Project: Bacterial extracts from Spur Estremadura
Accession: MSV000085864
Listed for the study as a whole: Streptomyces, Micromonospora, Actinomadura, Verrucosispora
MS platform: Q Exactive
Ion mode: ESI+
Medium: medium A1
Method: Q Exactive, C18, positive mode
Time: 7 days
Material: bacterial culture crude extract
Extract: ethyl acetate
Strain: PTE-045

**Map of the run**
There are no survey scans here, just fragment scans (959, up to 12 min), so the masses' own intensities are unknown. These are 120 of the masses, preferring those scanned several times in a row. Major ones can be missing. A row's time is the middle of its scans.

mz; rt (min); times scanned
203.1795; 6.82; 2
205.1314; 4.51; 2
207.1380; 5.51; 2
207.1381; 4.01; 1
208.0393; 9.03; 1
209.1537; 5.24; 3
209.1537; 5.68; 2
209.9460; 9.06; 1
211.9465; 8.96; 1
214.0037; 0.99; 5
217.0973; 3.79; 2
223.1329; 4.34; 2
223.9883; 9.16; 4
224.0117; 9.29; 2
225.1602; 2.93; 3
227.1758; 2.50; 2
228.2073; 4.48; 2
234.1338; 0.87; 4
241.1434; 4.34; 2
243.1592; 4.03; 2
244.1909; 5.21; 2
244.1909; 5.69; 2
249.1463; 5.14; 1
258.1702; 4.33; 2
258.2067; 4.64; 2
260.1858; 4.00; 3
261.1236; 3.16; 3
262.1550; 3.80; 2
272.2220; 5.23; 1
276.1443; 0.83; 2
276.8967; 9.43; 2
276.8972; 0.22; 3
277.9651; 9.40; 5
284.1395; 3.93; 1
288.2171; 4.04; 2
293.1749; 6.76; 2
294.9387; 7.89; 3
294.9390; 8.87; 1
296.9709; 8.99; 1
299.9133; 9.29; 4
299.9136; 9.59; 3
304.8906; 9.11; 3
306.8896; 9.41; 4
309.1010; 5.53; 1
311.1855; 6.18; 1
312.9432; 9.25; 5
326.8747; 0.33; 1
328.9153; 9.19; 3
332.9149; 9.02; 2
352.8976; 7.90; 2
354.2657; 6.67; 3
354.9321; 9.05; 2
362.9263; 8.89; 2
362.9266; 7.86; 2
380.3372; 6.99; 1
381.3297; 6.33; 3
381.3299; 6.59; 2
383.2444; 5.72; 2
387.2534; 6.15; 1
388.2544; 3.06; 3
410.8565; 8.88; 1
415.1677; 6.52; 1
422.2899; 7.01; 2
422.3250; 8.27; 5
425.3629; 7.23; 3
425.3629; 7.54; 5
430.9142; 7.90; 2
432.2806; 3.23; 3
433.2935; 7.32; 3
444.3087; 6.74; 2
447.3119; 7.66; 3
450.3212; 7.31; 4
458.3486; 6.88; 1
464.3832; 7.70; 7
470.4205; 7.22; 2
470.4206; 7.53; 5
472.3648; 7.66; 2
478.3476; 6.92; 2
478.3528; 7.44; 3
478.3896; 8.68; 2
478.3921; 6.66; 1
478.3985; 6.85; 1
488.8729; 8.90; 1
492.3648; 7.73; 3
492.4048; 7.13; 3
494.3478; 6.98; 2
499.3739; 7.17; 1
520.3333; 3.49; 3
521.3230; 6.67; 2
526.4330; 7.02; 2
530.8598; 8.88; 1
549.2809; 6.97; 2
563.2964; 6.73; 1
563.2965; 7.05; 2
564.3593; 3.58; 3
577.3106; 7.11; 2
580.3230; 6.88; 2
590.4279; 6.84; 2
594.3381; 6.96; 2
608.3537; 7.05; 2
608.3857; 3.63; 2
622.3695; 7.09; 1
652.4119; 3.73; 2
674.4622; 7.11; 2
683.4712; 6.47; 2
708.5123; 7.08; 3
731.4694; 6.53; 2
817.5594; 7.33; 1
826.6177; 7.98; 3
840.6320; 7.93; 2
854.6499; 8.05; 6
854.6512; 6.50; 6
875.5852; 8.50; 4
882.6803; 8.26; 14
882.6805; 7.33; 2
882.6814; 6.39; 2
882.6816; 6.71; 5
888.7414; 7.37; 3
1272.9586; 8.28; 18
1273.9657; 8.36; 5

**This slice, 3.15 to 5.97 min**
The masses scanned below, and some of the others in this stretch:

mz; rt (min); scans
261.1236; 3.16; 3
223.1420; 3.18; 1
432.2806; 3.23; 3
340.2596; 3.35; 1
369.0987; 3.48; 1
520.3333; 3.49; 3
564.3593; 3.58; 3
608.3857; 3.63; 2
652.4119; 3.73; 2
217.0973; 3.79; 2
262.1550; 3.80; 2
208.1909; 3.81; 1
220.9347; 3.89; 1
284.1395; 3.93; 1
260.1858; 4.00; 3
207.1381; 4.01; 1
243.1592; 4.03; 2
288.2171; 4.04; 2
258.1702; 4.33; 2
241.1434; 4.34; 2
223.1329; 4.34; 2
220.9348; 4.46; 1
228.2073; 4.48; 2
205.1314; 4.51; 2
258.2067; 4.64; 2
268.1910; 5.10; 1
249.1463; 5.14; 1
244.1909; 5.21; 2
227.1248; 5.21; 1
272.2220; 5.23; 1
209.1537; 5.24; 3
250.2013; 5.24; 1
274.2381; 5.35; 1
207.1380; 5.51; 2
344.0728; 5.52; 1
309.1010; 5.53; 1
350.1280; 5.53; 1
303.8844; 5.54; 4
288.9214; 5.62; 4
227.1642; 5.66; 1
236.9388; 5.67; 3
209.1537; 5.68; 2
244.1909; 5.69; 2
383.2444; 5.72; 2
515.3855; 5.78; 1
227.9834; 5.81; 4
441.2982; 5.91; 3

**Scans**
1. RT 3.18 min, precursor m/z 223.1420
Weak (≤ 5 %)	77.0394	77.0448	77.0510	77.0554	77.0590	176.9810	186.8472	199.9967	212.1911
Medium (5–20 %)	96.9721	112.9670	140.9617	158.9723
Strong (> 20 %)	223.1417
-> The ion is C10H20N2NaO2+. This ion alone may not settle the call.

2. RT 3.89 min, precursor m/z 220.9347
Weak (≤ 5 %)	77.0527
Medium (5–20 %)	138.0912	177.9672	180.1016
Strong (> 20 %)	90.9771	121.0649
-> No formula scored well. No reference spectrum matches.

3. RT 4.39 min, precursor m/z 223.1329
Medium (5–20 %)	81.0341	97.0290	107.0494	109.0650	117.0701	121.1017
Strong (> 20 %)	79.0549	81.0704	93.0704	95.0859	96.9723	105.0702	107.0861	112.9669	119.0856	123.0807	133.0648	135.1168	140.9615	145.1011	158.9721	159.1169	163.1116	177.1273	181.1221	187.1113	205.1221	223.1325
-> The ion is C13H19O3+.
Annotated peaks:
- 223.1325 precursor
- 205.1221 C13H17O2+ (loss of H2O)
- 187.1113 C13H15O+ (loss of 2 H2O)
- 181.1221 C11H17O2+ (loss of C2H2O)
- 177.1273 C12H17O+ (loss of CH2O2)
- 163.1116 C11H15O+ (loss of C2H4O2)
- 159.1169 C12H15+ (loss of CH2O2 + H2O)
- 145.1011 C11H13+ (loss of C2H6O3)
- 135.1168 C10H15+ (loss of C3H4O3)
- 133.0648 C9H9O+ (loss of C4H10O2)
- 123.0807 C8H11O+ (loss of C5H8O2)
- 121.1017 C9H13+ (loss of C4H6O3)
- 119.0856 C9H11+ (loss of C4H8O3)
- 117.0701 C9H9+ (loss of C4H10O3)
- 109.0650 C7H9O+ (loss of C6H10O2)
- 107.0861 C8H11+ (loss of C5H8O3)
- 107.0494 C7H7O+ (loss of C6H12O2)
- 105.0702 C8H9+ (loss of C5H10O3)
- 97.0290 C5H5O2+ (loss of C8H14O)
- 95.0859 C7H11+ (loss of C6H8O3)
- 93.0704 C7H9+ (loss of C6H10O3)
- 81.0704 C6H9+ (loss of C7H10O3)
- 81.0341 C5H5O+ (loss of C8H14O2)
- 79.0549 C6H7+ (loss of C7H12O3)

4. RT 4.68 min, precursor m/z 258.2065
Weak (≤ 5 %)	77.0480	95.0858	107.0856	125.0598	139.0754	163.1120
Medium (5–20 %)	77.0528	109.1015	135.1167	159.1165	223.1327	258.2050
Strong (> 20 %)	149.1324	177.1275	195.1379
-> The ion is C14H28NO3+.
Annotated peaks:
- 258.2050 precursor
- 195.1379 C12H19O2+
- 177.1275 C12H17O+
- 163.1120 C11H15O+
- 159.1165 C12H15+
- 149.1324 C11H17+
- 139.0754 C8H11O2+
- 135.1167 C10H15+
- 125.0598 C7H9O2+
- 109.1015 C8H13+ (loss of C6H15NO3)
- 107.0856 C8H11+
- 95.0858 C7H11+ (loss of C7H17NO3)

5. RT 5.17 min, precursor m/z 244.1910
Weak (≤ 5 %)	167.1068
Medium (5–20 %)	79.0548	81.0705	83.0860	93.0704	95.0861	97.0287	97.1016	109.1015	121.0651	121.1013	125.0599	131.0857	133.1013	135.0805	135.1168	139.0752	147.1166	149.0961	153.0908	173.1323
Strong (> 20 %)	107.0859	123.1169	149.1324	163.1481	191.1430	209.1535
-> Likely formula C13H22O3 ([M+NH4]+, ion C13H26NO3+).
Annotated peaks:
- 209.1535 C13H21O2+ (loss of H2O + NH3)
- 191.1430 C13H19O+ (loss of 2 H2O + NH3)
- 173.1323 C13H17+
- 167.1068 C10H15O2+
- 163.1481 C12H19+
- 149.1324 C11H17+
- 149.0961 C10H13O+
- 147.1166 C11H15+
- 135.1168 C10H15+
- 133.1013 C10H13+
- 131.0857 C10H11+
- 125.0599 C7H9O2+
- 123.1169 C9H15+ (loss of C4H11NO3)
- 121.1013 C9H13+
- 121.0651 C8H9O+
- 109.1015 C8H13+ (loss of C5H13NO3)
- 107.0859 C8H11+
- 97.1016 C7H13+ (loss of C6H13NO3)
- 97.0287 C5H5O2+
- 95.0861 C7H11+ (loss of C6H15NO3)
- 93.0704 C7H9+
- 83.0860 C6H11+ (loss of C7H15NO3)
- 81.0705 C6H9+ (loss of C7H17NO3)
- 79.0548 C6H7+

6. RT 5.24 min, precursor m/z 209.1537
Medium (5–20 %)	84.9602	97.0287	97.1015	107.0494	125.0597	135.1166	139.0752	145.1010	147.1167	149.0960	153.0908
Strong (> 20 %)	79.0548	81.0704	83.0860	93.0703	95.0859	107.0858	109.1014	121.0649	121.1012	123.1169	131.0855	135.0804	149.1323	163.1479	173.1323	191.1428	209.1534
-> Elutes with scan 5, and the two masses fit one molecule, C13H22O3, as [M+NH4]+ there and [M+H-H2O]+ here. That would make the ion C13H21O2+.
Annotated peaks:
- 209.1534 precursor
- 191.1428 C13H19O+ (loss of H2O)
- 173.1323 C13H17+ (loss of 2 H2O)
- 163.1479 C12H19+ (loss of CH2O2)
- 153.0908 C9H13O2+ (loss of C4H8)
- 149.1323 C11H17+ (loss of C2H4O2)
- 149.0960 C10H13O+ (loss of C3H8O)
- 147.1167 C11H15+ (loss of C2H6O2)
- 145.1010 C11H13+
- 139.0752 C8H11O2+ (loss of C5H10)
- 135.1166 C10H15+ (loss of C3H6O2)
- 135.0804 C9H11O+ (loss of C4H10O)
- 131.0855 C10H11+
- 125.0597 C7H9O2+ (loss of C6H12)
- 123.1169 C9H15+ (loss of C4H6O2)
- 121.1012 C9H13+ (loss of C4H8O2)
- 121.0649 C8H9O+ (loss of C5H12O)
- 109.1014 C8H13+ (loss of C5H8O2)
- 107.0858 C8H11+ (loss of C5H10O2)
- 107.0494 C7H7O+ (loss of C6H14O)
- 97.1015 C7H13+ (loss of C6H8O2)
- 97.0287 C5H5O2+ (loss of C8H16)
- 95.0859 C7H11+ (loss of C6H10O2)
- 93.0703 C7H9+ (loss of C6H12O2)
- 83.0860 C6H11+ (loss of C7H10O2)
- 81.0704 C6H9+ (loss of C7H12O2)
- 79.0548 C6H7+ (loss of C7H14O2)

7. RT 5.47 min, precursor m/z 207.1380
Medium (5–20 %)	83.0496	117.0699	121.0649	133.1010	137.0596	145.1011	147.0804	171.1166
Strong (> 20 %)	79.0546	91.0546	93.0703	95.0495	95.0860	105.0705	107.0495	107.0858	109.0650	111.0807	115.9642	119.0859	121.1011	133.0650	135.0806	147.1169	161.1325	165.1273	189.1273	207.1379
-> The ion is C13H19O2+.
Annotated peaks:
- 207.1379 precursor
- 189.1273 C13H17O+ (loss of H2O)
- 171.1166 C13H15+ (loss of 2 H2O)
- 165.1273 C11H17O+ (loss of C2H2O)
- 161.1325 C12H17+ (loss of CH2O2)
- 147.1169 C11H15+ (loss of C2H4O2)
- 147.0804 C10H11O+ (loss of C3H8O)
- 145.1011 C11H13+ (loss of C2H6O2)
- 137.0596 C8H9O2+ (loss of C5H10)
- 135.0806 C9H11O+ (loss of C4H8O)
- 133.1010 C10H13+ (loss of C3H6O2)
- 133.0650 C9H9O+ (loss of C4H10O)
- 121.1011 C9H13+ (loss of C4H6O2)
- 121.0649 C8H9O+ (loss of C5H10O)
- 119.0859 C9H11+ (loss of C4H8O2)
- 117.0699 C9H9+ (loss of C4H10O2)
- 111.0807 C7H11O+ (loss of C6H8O)
- 109.0650 C7H9O+ (loss of C6H10O)
- 107.0858 C8H11+ (loss of C5H8O2)
- 107.0495 C7H7O+ (loss of C6H12O)
- 105.0705 C8H9+ (loss of C5H10O2)
- 95.0860 C7H11+ (loss of C6H8O2)
- 95.0495 C6H7O+ (loss of C7H12O)
- 93.0703 C7H9+ (loss of C6H10O2)
- 91.0546 C7H7+ (loss of C6H12O2)
- 83.0496 C5H7O+ (loss of C8H12O)
- 79.0546 C6H7+ (loss of C7H12O2)

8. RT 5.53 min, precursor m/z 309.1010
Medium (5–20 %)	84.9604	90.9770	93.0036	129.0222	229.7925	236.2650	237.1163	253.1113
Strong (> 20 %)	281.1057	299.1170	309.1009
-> Likely metal adduct ion.

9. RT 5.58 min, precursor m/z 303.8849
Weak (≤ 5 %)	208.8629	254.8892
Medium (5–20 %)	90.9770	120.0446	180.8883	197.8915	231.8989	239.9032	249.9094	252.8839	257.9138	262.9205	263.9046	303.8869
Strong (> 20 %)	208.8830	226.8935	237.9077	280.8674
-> Likely inorganic or metal-containing ion.

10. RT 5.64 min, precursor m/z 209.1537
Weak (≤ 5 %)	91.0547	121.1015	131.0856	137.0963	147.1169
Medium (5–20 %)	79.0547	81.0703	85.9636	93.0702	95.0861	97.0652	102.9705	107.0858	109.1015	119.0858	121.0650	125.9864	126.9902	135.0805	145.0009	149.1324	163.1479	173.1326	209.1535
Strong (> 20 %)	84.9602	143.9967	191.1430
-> The ion is C13H21O2+. A better scan would help confirm this. Some main peaks are unassigned, so the spectrum may be mixed.

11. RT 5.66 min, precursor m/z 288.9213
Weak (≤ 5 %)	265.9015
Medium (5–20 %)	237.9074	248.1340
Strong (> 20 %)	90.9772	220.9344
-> Likely inorganic or metal-containing ion.

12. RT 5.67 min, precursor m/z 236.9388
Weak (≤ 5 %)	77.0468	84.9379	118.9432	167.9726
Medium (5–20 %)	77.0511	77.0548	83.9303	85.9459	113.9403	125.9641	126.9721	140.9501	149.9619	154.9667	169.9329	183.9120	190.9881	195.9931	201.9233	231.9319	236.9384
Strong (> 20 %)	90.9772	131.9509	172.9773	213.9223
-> Likely inorganic or metal-containing ion.

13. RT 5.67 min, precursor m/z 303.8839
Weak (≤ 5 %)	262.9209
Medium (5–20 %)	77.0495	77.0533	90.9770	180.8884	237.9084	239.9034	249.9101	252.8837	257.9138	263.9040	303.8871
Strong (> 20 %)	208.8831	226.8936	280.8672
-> Likely inorganic or metal-containing ion.

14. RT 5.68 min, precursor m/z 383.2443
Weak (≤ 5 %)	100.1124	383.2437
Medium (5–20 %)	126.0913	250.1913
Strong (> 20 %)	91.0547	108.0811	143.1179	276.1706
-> [M+H]+ of C22H30N4O2, probably 1-benzyl-3-[6-(benzylcarbamoylamino)hexyl]urea, O=C(NCCCCCCNC(=O)NCc1ccccc1)NCc1ccccc1.
Candidates for C22H30N4O2 [M+H]+, with the chance of each:
- 1-benzyl-3-[6-(benzylcarbamoylamino)hexyl]urea, O=C(NCCCCCCNC(=O)NCc1ccccc1)NCc1ccccc1 0.74
- not listed 0.26
Annotated peaks:
- 383.2437 precursor
- 276.1706 C15H22N3O2+ from *C(=O)NCCCCCCNC(=O)NCc1ccccc1
- 250.1913 C14H24N3O+ from *NCCCCCCNC(=O)NCc1ccccc1
- 143.1179 C7H15N2O+
- 126.0913 C7H12NO+
- 108.0811 C7H10N+ from *NCc1ccccc1
- 100.1124 C6H14N+
- 91.0547 C7H7+ benzyl/tropylium

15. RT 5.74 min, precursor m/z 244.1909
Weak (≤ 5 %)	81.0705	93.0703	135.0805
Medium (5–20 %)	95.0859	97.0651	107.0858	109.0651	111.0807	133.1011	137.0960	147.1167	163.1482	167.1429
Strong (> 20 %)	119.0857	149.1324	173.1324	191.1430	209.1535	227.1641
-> Likely formula C13H22O3 ([M+NH4]+, ion C13H26NO3+).
Annotated peaks:
- 227.1641 C13H23O3+ (loss of NH3)
- 209.1535 C13H21O2+ (loss of H2O + NH3)
- 191.1430 C13H19O+ (loss of 2 H2O + NH3)
- 173.1324 C13H17+
- 167.1429 C11H19O+ (loss of C2H7NO2)
- 163.1482 C12H19+
- 149.1324 C11H17+
- 147.1167 C11H15+
- 133.1011 C10H13+
- 119.0857 C9H11+
- 111.0807 C7H11O+ (loss of C6H15NO2)
- 109.0651 C7H9O+
- 107.0858 C8H11+
- 97.0651 C6H9O+ (loss of C7H17NO2)
- 95.0859 C7H11+ (loss of C6H15NO3)
- 93.0703 C7H9+
- 81.0705 C6H9+ (loss of C7H17NO3)

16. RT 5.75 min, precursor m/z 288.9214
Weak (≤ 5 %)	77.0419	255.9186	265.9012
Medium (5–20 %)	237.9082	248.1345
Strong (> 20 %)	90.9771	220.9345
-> Likely inorganic or metal-containing ion.

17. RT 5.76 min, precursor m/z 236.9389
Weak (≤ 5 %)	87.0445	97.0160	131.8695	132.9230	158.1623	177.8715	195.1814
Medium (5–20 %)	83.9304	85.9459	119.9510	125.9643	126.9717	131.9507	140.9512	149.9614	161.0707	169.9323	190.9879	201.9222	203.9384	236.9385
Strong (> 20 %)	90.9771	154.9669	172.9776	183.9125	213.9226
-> Likely inorganic or metal-containing ion.

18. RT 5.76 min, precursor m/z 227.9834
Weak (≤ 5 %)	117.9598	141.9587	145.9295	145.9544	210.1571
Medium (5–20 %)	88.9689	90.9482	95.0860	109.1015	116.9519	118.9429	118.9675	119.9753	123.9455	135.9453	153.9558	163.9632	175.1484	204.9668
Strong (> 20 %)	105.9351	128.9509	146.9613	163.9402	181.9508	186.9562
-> Likely inorganic or metal-containing ion.

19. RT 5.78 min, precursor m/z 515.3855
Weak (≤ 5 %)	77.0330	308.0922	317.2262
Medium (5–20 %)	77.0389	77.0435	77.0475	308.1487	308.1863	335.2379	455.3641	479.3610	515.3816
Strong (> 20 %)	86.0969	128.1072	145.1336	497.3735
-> Precursor loses H2O to 497.3735. Formula candidates: C31H51N2O4+, score 0.71. If C31H51N2O4+: fragments: 497.3735 C31H49N2O3+, 455.3641 C29H47N2O2+, 308.1863 C17H26NO4+, 145.1336 C7H17N2O+, 128.1072 C7H14NO+, 86.0969 C5H12N+, 77.0389 C6H5+. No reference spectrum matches. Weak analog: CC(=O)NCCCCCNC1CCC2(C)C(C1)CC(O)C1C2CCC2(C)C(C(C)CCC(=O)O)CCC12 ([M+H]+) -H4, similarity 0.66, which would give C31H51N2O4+.

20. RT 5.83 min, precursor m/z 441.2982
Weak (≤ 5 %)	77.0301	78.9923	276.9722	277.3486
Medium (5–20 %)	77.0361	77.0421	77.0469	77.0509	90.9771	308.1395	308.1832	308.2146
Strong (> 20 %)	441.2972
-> Best ion formula, uncertain: C26H42NaO4+. A better scan would help confirm this.

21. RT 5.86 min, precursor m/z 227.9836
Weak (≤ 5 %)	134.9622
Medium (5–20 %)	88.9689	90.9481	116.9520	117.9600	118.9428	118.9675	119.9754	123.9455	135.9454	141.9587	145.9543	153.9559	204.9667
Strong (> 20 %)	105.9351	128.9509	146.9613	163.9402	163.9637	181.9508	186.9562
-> Likely inorganic or metal-containing ion.

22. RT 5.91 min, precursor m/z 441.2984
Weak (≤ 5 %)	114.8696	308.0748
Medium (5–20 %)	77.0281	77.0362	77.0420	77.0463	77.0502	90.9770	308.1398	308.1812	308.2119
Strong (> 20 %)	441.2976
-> Best ion formula, uncertain: C26H42NaO4+. A better scan would help confirm this.

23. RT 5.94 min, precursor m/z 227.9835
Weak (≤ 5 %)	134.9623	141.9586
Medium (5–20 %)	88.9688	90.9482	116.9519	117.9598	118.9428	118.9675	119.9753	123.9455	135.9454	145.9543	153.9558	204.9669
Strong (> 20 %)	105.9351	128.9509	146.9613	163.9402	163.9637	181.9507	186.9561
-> Likely inorganic or metal-containing ion.

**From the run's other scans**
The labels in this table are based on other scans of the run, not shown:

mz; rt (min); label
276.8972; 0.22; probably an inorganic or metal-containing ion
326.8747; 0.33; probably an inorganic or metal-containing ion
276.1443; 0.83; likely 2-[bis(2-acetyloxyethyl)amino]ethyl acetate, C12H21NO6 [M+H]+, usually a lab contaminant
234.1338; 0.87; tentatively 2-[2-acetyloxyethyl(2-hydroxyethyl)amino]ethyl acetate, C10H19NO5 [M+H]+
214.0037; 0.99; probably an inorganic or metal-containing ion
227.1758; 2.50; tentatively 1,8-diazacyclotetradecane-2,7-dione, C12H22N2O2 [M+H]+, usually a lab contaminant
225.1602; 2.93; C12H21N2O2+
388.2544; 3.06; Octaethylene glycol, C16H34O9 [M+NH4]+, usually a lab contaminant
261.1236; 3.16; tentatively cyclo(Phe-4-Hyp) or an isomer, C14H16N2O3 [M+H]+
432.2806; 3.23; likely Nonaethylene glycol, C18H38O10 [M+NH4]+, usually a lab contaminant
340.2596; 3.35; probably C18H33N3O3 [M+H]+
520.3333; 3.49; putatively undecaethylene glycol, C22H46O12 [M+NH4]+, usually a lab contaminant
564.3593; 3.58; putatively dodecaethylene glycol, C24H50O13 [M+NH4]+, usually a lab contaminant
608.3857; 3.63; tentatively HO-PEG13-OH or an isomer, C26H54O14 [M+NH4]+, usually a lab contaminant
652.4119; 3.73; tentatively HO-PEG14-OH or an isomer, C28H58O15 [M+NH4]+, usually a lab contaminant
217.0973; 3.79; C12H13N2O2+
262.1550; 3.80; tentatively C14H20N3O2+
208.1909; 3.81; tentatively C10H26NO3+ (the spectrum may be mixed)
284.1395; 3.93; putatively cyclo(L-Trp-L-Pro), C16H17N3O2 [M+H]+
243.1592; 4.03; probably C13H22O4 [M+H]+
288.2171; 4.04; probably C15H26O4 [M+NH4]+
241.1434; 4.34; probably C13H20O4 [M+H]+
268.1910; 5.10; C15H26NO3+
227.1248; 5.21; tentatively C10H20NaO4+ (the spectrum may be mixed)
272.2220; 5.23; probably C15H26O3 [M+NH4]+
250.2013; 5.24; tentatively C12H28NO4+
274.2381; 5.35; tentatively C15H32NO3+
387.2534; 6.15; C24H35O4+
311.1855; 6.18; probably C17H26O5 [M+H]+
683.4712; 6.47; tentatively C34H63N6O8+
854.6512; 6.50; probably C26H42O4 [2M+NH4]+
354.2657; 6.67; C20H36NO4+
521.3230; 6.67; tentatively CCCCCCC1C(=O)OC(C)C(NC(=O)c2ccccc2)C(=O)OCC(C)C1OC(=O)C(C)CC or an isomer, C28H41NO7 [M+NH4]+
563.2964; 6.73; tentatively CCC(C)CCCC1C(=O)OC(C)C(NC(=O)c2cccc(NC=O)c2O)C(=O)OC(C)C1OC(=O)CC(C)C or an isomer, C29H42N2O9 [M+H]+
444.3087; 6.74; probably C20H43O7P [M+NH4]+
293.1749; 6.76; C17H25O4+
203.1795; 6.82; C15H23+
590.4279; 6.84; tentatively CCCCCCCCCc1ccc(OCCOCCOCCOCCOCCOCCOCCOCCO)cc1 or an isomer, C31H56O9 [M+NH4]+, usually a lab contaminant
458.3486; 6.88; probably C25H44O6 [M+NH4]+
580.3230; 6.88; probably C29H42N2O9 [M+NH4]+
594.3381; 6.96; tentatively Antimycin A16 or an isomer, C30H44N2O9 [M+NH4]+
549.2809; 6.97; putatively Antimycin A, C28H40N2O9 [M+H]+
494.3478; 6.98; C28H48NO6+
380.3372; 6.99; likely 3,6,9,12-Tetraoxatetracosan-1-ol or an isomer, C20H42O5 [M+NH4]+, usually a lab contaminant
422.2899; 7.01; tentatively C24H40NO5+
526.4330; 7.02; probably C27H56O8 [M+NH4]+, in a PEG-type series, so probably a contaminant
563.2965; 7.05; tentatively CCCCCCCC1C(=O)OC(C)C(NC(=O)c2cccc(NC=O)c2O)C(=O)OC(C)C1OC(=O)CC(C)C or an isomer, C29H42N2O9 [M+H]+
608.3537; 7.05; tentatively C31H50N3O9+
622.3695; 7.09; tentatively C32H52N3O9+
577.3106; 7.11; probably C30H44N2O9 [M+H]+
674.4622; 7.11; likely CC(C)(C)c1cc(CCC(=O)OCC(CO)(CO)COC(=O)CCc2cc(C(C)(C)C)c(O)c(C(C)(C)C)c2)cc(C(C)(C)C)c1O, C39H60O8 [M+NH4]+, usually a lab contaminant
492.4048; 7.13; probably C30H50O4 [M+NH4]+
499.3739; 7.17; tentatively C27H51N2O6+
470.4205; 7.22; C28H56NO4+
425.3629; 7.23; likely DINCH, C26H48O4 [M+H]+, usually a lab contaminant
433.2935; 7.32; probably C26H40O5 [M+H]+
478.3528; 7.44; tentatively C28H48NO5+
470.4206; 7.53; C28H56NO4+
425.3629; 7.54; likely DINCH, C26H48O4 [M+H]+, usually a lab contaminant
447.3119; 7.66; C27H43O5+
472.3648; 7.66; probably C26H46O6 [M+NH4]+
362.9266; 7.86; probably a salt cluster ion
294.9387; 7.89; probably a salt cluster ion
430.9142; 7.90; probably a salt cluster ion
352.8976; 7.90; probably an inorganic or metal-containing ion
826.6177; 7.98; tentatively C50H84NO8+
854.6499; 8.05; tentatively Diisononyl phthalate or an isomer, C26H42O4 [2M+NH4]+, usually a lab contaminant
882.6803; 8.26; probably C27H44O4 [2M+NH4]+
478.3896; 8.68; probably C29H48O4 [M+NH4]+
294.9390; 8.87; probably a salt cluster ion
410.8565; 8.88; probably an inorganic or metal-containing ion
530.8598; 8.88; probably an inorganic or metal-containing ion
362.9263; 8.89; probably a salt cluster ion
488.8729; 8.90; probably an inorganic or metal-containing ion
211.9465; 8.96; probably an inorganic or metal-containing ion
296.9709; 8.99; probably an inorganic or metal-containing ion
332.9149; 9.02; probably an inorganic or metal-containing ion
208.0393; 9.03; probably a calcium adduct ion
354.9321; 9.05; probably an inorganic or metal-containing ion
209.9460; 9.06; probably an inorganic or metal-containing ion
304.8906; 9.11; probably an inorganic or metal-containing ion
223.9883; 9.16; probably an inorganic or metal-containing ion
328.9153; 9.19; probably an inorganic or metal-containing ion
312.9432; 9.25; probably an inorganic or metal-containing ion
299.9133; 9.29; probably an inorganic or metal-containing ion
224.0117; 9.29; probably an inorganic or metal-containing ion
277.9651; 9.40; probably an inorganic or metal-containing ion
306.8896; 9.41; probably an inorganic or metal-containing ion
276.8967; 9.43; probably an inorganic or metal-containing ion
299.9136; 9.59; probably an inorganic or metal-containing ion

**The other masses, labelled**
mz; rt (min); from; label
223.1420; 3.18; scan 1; probably C10H20N2NaO2+
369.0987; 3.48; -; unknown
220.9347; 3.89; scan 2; unknown
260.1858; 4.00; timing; probably [M+NH4]+ of the molecule that gives 243.1592 (C13H22O4)
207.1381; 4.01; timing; probably [M+H-2H2O]+ of the molecule that gives 243.1592 (C13H22O4)
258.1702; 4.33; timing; probably [M+NH4]+ of the molecule that gives 241.1434 (C13H20O4)
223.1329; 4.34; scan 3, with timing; probably [M+H-H2O]+ of the molecule that gives 241.1434 (C13H20O4)
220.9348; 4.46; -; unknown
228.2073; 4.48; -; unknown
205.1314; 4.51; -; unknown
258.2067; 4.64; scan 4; C14H28NO3+
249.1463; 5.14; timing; probably [M+Na]+ of the molecule that gives 244.1909 (C13H22O3)
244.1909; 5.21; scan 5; probably C13H22O3 [M+NH4]+
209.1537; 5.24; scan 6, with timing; probably [M+H-H2O]+ of the molecule that gives 244.1909 (C13H22O3)
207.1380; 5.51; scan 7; C13H19O2+
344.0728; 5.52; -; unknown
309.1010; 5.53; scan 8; probably a metal adduct ion
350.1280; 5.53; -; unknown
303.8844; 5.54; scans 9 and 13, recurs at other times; probably an inorganic or metal-containing ion (perhaps background, or a peak's tail)
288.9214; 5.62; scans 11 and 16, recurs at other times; probably an inorganic or metal-containing ion (perhaps background, or a peak's tail)
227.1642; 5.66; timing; probably [M+H]+ of the molecule that gives 244.1909 (C13H22O3)
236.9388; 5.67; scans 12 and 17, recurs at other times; probably an inorganic or metal-containing ion (perhaps background, or a peak's tail)
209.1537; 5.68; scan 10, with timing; probably [M+H-H2O]+ of the molecule that gives 244.1909 (C13H22O3)
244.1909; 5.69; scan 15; probably C13H22O3 [M+NH4]+
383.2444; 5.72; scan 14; likely 1-benzyl-3-[6-(benzylcarbamoylamino)hexyl]urea, C22H30N4O2 [M+H]+, usually a lab contaminant
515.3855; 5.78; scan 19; unknown
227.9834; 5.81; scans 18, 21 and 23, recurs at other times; probably an inorganic or metal-containing ion (perhaps background, or a peak's tail)
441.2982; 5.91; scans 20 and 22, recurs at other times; tentatively C26H42NaO4+ (perhaps background, or a peak's tail)
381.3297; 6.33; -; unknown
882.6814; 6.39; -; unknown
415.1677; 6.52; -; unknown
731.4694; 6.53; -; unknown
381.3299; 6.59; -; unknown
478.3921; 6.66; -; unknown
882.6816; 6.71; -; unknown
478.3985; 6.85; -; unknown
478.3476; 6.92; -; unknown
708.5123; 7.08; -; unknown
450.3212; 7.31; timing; probably [M+NH4]+ of the molecule that gives 433.2935 (C26H40O5)
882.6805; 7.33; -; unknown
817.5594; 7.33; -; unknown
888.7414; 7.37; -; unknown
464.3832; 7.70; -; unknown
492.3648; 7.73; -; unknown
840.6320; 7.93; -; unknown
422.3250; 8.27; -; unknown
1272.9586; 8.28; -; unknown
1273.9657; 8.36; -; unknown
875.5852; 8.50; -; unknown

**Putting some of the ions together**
- At 4.03 min, 3 masses probably come from one molecule, C13H22O4: 243.1592 [M+H]+, 260.1858 [M+NH4]+ and 207.1381 [M+H-2H2O]+.
- At 4.34 min, 3 masses probably come from one molecule, C13H20O4: 241.1434 [M+H]+, 258.1702 [M+NH4]+ and 223.1329 [M+H-H2O]+.
- At 5.21 min, 3 masses probably come from one molecule, C13H22O3: 244.1909 [M+NH4]+, 249.1463 [M+Na]+ and 209.1537 [M+H-H2O]+.
- At 5.69 min, 3 masses probably come from one molecule, C13H22O3: 244.1909 [M+NH4]+, 227.1642 [M+H]+ and 209.1537 [M+H-H2O]+.
- At 7.32 min, 2 masses probably come from one molecule, C26H40O5: 433.2935 [M+H]+ and 450.3212 [M+NH4]+.